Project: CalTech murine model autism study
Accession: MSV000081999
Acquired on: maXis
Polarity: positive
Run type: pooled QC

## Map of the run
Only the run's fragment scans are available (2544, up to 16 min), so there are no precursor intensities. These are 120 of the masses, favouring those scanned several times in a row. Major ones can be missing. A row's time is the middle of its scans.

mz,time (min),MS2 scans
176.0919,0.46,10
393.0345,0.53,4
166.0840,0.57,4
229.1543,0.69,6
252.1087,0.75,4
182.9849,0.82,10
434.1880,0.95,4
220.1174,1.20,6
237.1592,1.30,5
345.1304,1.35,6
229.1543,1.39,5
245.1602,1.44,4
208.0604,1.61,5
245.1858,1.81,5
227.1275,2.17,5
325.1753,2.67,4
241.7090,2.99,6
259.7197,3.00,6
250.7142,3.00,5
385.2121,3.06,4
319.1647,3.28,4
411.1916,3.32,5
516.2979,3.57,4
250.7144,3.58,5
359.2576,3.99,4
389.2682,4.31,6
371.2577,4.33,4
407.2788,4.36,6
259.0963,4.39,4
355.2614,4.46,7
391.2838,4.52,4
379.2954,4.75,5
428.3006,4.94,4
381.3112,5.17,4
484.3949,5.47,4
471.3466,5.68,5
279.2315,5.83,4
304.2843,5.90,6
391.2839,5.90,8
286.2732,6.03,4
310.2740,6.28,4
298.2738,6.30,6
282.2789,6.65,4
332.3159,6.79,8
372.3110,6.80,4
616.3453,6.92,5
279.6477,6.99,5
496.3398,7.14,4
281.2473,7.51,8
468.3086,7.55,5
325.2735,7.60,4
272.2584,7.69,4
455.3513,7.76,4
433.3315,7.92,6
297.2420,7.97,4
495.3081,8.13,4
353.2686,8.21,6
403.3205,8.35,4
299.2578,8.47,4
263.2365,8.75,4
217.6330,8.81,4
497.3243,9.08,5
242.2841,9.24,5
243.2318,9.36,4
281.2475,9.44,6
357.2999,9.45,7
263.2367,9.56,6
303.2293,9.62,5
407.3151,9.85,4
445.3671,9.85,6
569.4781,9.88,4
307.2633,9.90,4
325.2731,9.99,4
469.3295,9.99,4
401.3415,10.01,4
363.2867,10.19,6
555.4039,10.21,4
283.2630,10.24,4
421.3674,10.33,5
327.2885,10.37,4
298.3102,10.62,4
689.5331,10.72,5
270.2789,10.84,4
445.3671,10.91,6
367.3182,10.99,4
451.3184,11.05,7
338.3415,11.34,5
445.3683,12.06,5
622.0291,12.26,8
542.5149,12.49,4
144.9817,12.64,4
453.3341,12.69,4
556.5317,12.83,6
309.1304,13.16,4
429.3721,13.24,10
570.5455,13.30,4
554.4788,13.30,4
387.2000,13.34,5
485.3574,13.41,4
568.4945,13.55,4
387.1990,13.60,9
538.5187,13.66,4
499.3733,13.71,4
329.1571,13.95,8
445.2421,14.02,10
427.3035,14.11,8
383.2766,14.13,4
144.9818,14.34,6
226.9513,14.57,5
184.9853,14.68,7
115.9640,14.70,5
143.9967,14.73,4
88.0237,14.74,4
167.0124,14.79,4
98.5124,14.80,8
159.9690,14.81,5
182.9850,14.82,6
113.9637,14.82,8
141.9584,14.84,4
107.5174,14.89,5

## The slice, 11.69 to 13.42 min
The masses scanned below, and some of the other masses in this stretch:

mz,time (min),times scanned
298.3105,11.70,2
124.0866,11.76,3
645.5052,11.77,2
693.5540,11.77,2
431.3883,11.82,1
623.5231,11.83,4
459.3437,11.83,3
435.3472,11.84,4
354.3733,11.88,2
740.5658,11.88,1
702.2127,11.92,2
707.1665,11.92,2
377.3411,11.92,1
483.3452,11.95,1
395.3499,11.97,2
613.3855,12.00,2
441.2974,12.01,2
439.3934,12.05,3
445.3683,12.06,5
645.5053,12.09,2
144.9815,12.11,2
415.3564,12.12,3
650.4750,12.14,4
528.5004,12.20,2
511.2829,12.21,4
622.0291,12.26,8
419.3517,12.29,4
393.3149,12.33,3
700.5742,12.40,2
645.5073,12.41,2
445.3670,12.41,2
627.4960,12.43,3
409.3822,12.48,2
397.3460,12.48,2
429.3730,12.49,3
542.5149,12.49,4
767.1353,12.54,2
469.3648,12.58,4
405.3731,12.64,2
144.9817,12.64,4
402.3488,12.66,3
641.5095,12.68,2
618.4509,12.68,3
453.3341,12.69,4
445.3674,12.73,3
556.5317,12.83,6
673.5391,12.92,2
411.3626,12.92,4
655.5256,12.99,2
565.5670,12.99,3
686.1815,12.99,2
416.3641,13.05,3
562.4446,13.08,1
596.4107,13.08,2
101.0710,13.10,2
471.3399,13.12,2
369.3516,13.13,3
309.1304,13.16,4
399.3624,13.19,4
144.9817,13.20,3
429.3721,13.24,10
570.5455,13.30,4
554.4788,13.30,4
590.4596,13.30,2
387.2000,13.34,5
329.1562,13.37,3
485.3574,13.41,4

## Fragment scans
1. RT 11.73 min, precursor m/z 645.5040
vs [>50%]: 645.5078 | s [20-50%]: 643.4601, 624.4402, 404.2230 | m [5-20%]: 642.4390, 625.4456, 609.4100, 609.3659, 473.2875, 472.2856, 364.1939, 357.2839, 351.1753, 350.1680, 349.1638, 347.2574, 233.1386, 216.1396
Ion formula probably C38H70NaO6+. This scan alone may not settle the call.

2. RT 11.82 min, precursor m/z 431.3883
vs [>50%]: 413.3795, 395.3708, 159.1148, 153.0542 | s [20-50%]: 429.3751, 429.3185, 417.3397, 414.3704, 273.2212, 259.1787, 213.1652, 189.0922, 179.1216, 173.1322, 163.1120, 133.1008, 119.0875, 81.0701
By mass alone: 173.1322 C13H17+, 163.1120 C11H15O+, 133.1008 C10H13+, 81.0701 C6H9+. No confident formula. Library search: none.

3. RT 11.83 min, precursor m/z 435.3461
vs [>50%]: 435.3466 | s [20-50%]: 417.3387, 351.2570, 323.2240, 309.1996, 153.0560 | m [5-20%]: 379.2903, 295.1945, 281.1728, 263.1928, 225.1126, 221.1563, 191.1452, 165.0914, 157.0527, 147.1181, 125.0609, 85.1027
Ion formula probably C27H47O4+.

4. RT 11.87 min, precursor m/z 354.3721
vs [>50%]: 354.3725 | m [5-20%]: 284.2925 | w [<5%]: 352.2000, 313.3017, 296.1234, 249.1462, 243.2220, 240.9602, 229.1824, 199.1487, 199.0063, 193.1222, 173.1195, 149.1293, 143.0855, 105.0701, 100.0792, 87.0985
Composition C23H48NO+; not identified further. This scan alone may not settle the call.

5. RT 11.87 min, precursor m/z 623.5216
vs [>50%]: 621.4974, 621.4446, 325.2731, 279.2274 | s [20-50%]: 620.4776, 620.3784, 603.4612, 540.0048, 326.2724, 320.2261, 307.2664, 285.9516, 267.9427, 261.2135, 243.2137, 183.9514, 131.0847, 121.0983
Ion formula probably C38H71O6+. This scan alone may not settle the call.

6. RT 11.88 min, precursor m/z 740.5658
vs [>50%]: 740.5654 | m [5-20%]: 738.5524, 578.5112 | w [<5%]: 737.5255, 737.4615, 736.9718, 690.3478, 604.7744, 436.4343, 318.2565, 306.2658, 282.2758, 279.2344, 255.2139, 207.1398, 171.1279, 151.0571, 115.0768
Ion formula probably C40H79NNaO9+. This scan alone may not settle the call.

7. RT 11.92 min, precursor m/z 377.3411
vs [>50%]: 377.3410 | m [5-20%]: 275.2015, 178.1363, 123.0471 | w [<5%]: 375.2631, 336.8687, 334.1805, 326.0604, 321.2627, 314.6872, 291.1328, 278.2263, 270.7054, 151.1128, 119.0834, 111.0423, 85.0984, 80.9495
Ion formula probably C25H45O2+. This scan alone may not settle the call.

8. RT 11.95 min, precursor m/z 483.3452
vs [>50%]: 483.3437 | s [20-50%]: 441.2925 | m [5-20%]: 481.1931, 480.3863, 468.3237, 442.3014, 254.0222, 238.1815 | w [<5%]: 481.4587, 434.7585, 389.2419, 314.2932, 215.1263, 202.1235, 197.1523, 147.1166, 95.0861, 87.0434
By mass alone: 147.1166 C11H15+, 95.0861 C7H11+, 87.0434 C4H7O2+. No confident formula. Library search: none.

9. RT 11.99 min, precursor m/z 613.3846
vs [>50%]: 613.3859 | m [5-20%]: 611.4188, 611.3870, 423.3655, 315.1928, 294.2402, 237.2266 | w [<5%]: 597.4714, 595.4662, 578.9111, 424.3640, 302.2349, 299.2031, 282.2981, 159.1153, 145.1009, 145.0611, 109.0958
By mass alone: 145.1009 C11H13+. No confident formula. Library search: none.

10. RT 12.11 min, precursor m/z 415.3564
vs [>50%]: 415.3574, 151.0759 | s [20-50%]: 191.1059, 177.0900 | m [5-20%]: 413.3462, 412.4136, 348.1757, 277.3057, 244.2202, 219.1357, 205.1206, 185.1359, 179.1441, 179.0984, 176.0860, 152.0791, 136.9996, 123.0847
Ion formula probably C28H47O2+. Class: Prenol lipids.
Annotated peaks:
151.0759 = C9H11O2+
177.0900 = C11H13O2+
191.1059 = C12H15O2+
415.3574 = precursor
Chance of each structure for C28H46O2 [M+H]+:
CC(C)=CCCC(C)CCCC(C)CCCC1(C)CCc2cc(O)c(C)c(C)c2O1, p=0.12
CC(=CCCC(C)CCCC1(C)CCc2cc(O)c(C)c(C)c2O1)CCCC(C)C, p=0.11
CC(=CCCC1(C)CCc2cc(O)c(C)c(C)c2O1)CCCC(C)CCCC(C)C, p=0.10
CC(=CCCC(C)CCCC1(C)CCc2c(C)c(O)cc(C)c2O1)CCCC(C)C, p=0.10
CC(C)=CCCC(C)CCCC(C)CCCC1(C)CCc2c(C)c(O)cc(C)c2O1, p=0.09
not listed, p=0.48

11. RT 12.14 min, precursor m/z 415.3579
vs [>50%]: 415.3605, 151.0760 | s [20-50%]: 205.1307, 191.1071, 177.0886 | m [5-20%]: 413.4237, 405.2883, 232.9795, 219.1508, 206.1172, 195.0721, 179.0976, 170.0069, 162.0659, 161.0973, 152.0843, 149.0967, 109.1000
By mass alone: 151.0760 C9H11O2+, 149.0967 C10H13O+. No confident formula. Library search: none.

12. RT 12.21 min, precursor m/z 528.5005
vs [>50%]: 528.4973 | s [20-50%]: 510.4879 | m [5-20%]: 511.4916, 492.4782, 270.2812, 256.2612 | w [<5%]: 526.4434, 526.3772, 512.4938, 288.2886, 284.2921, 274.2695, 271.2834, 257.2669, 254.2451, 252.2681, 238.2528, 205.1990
Tentatively the lipid Cer 32:0;O3 (C32H65NO4, [M+H]+). This scan alone may not settle the call.
Annotated peaks:
238.2528 = C16H32N+
252.2681 = C17H34N+
288.2886 = C17H38NO2+
492.4782 = C32H62NO2+ (2 H2O lost)
510.4879 = C32H64NO3+ (H2O lost)
528.4973 = precursor

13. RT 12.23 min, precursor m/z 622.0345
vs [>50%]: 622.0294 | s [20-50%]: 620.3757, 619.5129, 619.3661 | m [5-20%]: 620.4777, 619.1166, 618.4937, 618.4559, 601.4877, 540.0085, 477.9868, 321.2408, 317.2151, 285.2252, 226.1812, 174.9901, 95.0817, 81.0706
By mass alone: 81.0706 C6H9+. No confident formula. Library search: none.

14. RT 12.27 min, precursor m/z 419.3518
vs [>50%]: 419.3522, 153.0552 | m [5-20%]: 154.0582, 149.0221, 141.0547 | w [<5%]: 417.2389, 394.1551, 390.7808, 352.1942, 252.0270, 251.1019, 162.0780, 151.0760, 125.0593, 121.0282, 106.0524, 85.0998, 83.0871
By mass alone: 153.0552 C8H9O3+, 141.0547 C7H9O3+. No confident formula. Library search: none.

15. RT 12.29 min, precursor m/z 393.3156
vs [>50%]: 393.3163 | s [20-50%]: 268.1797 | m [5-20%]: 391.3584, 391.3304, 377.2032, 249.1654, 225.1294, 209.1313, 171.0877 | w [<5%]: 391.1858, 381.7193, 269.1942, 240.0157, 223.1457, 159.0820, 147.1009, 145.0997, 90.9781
Ion formula probably C28H41O+. This scan alone may not settle the call.

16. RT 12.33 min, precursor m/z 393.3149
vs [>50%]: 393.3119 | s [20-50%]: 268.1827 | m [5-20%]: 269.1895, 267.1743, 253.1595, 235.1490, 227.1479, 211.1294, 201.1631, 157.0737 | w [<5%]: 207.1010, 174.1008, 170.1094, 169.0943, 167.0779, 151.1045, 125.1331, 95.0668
Formula candidates: C28H41O+ 0.76. If C28H41O+: assigned ions: 269.1895 C19H25O+, 267.1743 C19H23O+, 253.1595 C18H21O+, 235.1490 C18H19+, 201.1631 C15H21+, 125.1331 C9H17+. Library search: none.

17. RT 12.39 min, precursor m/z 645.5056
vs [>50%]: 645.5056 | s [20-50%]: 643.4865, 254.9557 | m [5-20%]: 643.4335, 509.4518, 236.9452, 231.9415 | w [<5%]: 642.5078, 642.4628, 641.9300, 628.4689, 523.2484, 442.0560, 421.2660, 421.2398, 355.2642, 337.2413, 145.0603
By mass alone: 145.0603 C5H9N2O3+. No confident formula. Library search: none.

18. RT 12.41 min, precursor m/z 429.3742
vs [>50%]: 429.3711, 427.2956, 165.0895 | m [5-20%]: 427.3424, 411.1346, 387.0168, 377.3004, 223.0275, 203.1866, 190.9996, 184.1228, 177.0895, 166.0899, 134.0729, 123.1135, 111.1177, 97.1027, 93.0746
Ion formula probably C29H49O2+. This scan alone may not settle the call.

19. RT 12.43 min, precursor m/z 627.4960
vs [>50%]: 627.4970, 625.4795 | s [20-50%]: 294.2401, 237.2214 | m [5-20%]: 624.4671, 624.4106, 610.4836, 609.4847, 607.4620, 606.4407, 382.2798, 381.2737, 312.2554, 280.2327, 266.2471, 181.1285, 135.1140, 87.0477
Ion formula probably C40H67O5+. This scan alone may not settle the call.

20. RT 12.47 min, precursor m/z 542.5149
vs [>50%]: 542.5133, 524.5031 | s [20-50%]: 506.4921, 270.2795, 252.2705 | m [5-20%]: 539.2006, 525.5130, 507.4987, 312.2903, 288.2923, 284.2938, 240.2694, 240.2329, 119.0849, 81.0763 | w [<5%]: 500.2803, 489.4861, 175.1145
Likely formula C33H67NO4 ([M+H]+, ion C33H68NO4+).
Annotated peaks:
119.0849 = C9H11+
240.2329 = C15H30NO+
240.2694 = C16H34N+
270.2795 = C17H36NO+
284.2938 = C18H38NO+
312.2903 = C19H38NO2+
506.4921 = C33H64NO2+ (2 H2O lost)
524.5031 = C33H66NO3+ (H2O lost)
542.5133 = precursor

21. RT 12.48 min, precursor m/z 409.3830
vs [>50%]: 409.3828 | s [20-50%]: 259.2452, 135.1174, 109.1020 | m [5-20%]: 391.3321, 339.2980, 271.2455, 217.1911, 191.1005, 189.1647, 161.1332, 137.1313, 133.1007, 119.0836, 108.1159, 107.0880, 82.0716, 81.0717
Ion formula probably C30H49+.

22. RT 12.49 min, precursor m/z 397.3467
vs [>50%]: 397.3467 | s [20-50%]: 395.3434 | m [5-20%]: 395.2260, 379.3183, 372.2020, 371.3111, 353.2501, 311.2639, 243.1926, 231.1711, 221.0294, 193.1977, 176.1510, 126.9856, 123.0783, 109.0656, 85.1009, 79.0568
Ion formula probably C28H45O+. This scan alone may not settle the call.

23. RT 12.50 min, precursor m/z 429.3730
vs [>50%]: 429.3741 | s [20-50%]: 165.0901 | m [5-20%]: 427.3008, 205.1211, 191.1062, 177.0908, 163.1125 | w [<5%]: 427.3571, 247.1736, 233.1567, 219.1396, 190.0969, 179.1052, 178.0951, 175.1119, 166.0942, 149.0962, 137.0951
Composition C29H49O2+; not identified further. This scan alone may not settle the call.
Annotated peaks:
137.0951 = C9H13O+
149.0962 = C10H13O+
163.1125 = C11H15O+
165.0901 = C10H13O2+
175.1119 = C12H15O+
177.0908 = C11H13O2+
191.1062 = C12H15O2+
205.1211 = C13H17O2+
429.3741 = precursor

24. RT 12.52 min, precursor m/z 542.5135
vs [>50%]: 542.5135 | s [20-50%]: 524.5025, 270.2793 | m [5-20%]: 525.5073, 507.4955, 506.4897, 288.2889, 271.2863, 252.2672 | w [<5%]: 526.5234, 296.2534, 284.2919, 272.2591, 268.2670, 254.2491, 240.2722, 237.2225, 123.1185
Probably Cer 33:0;O3, C33H67NO4, as [M+H]+. This scan alone may not settle the call.
Annotated peaks:
252.2672 = C17H34N+
270.2793 = C17H36NO+
272.2591 = C16H34NO2+
288.2889 = C17H38NO2+
524.5025 = C33H66NO3+ (H2O lost)
542.5135 = precursor

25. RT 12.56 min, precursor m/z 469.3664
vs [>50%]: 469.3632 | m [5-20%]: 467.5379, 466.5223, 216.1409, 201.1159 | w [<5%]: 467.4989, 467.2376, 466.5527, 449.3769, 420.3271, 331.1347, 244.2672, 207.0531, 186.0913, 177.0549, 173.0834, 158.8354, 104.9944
No confident formula. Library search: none.

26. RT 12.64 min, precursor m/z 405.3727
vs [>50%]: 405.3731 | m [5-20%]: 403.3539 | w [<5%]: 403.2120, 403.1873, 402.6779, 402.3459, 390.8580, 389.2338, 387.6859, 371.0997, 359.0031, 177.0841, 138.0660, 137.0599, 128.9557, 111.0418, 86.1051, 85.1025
Ion formula probably C27H49O2+. This scan alone may not settle the call.

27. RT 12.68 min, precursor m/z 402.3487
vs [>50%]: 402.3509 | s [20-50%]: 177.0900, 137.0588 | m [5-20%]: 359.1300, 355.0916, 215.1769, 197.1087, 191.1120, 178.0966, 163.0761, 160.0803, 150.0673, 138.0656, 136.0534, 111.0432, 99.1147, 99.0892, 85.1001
By mass alone: 138.0656 C6H8N3O+. No confident formula. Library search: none.

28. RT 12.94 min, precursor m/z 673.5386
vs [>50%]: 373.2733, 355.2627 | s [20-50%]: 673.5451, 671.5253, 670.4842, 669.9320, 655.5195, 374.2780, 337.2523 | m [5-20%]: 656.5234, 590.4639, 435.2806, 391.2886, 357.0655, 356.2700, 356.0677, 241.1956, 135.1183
[M+H]+ of C42H72O6; a weak lead is CCCCCCCCC=CCCCCCCCC(=O)OC1CCC2(C)C(C1)CC(O)C1C2CC(O)C2(C)C(C(C)CCC(=O)O)CCC12 or something close to it.

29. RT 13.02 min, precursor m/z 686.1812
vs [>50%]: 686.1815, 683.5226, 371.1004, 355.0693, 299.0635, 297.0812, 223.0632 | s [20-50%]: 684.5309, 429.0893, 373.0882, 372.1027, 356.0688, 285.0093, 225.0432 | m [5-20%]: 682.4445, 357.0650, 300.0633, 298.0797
Reads as siloxane background ion.

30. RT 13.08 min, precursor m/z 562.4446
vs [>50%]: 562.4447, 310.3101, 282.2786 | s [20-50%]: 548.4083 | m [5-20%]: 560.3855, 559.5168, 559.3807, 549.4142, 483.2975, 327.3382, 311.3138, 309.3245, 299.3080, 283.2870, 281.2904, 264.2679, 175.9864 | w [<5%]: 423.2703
Likely formula C32H61NO5 ([M+Na]+, ion C32H61NNaO5+). Another ion of the same compound would help confirm this.
Annotated peaks:
264.2679 = C18H34N+
282.2786 = C18H36NO+
310.3101 = C20H40NO+
562.4447 = precursor

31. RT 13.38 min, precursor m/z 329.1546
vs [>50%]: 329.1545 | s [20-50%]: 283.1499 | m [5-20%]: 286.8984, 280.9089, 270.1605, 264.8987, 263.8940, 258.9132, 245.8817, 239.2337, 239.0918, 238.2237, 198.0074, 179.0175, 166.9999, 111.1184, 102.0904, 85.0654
Losses from the precursor: CH2O2 to 283.1499. By mass alone: 85.0654 C5H9O+. No confident formula. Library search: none.

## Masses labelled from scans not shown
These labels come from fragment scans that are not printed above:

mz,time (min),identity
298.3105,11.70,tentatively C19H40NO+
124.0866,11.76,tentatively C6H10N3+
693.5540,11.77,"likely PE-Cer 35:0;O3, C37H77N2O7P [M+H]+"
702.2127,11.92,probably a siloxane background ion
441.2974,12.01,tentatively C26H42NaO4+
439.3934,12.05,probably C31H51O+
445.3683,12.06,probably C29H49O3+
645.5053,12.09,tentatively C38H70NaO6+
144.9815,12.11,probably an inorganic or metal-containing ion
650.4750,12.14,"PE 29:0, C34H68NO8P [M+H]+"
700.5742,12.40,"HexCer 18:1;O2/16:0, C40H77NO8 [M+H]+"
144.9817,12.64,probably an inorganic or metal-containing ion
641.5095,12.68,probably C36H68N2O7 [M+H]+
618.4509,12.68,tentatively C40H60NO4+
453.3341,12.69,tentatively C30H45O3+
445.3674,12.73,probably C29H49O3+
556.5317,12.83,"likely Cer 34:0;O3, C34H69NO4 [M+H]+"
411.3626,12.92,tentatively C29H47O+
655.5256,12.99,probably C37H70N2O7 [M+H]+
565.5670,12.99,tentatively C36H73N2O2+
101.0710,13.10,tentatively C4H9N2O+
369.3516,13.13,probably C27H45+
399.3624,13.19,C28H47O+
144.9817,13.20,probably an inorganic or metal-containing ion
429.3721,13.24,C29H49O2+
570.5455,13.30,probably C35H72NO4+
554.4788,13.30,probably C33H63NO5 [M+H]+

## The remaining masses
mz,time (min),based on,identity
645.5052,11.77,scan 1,tentatively C38H70NaO6+
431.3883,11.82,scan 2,unlabelled
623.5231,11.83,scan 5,tentatively C38H71O6+
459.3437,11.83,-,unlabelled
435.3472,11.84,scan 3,tentatively C27H47O4+
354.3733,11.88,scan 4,probably C23H48NO+
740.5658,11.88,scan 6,tentatively C40H79NNaO9+
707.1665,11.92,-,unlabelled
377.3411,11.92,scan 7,tentatively C25H45O2+
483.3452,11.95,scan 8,unlabelled
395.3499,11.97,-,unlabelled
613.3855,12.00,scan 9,unlabelled
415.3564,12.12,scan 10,tentatively C28H47O2+
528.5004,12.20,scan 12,"tentatively Cer 32:0;O3, C32H65NO4 [M+H]+"
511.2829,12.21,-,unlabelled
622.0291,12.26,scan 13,unlabelled
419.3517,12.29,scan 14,unlabelled
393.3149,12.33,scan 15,tentatively C28H41O+
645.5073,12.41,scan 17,unlabelled
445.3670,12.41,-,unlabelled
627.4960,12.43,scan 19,tentatively C40H67O5+
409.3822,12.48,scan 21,tentatively C30H49+
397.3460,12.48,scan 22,tentatively C28H45O+
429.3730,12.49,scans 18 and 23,tentatively C29H49O2+
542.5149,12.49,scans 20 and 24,"likely Cer 33:0;O3, C33H67NO4 [M+H]+"
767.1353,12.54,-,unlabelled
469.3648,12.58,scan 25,unlabelled
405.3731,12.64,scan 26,tentatively C27H49O2+
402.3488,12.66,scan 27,unlabelled
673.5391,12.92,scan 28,"tentatively CCCCCCCCC=CCCCCCCCC(=O)OC1CCC2(C)C(C1)CC(O)C1C2CC(O)C2(C)C(C(C)CCC(=O)O)CCC12 or an isomer, C42H72O6 [M+H]+"
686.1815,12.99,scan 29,probably a siloxane background ion
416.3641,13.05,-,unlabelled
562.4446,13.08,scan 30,probably C32H61NO5 [M+Na]+
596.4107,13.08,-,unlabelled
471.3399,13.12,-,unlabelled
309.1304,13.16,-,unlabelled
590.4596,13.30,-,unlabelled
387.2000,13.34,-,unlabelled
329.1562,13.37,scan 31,unlabelled
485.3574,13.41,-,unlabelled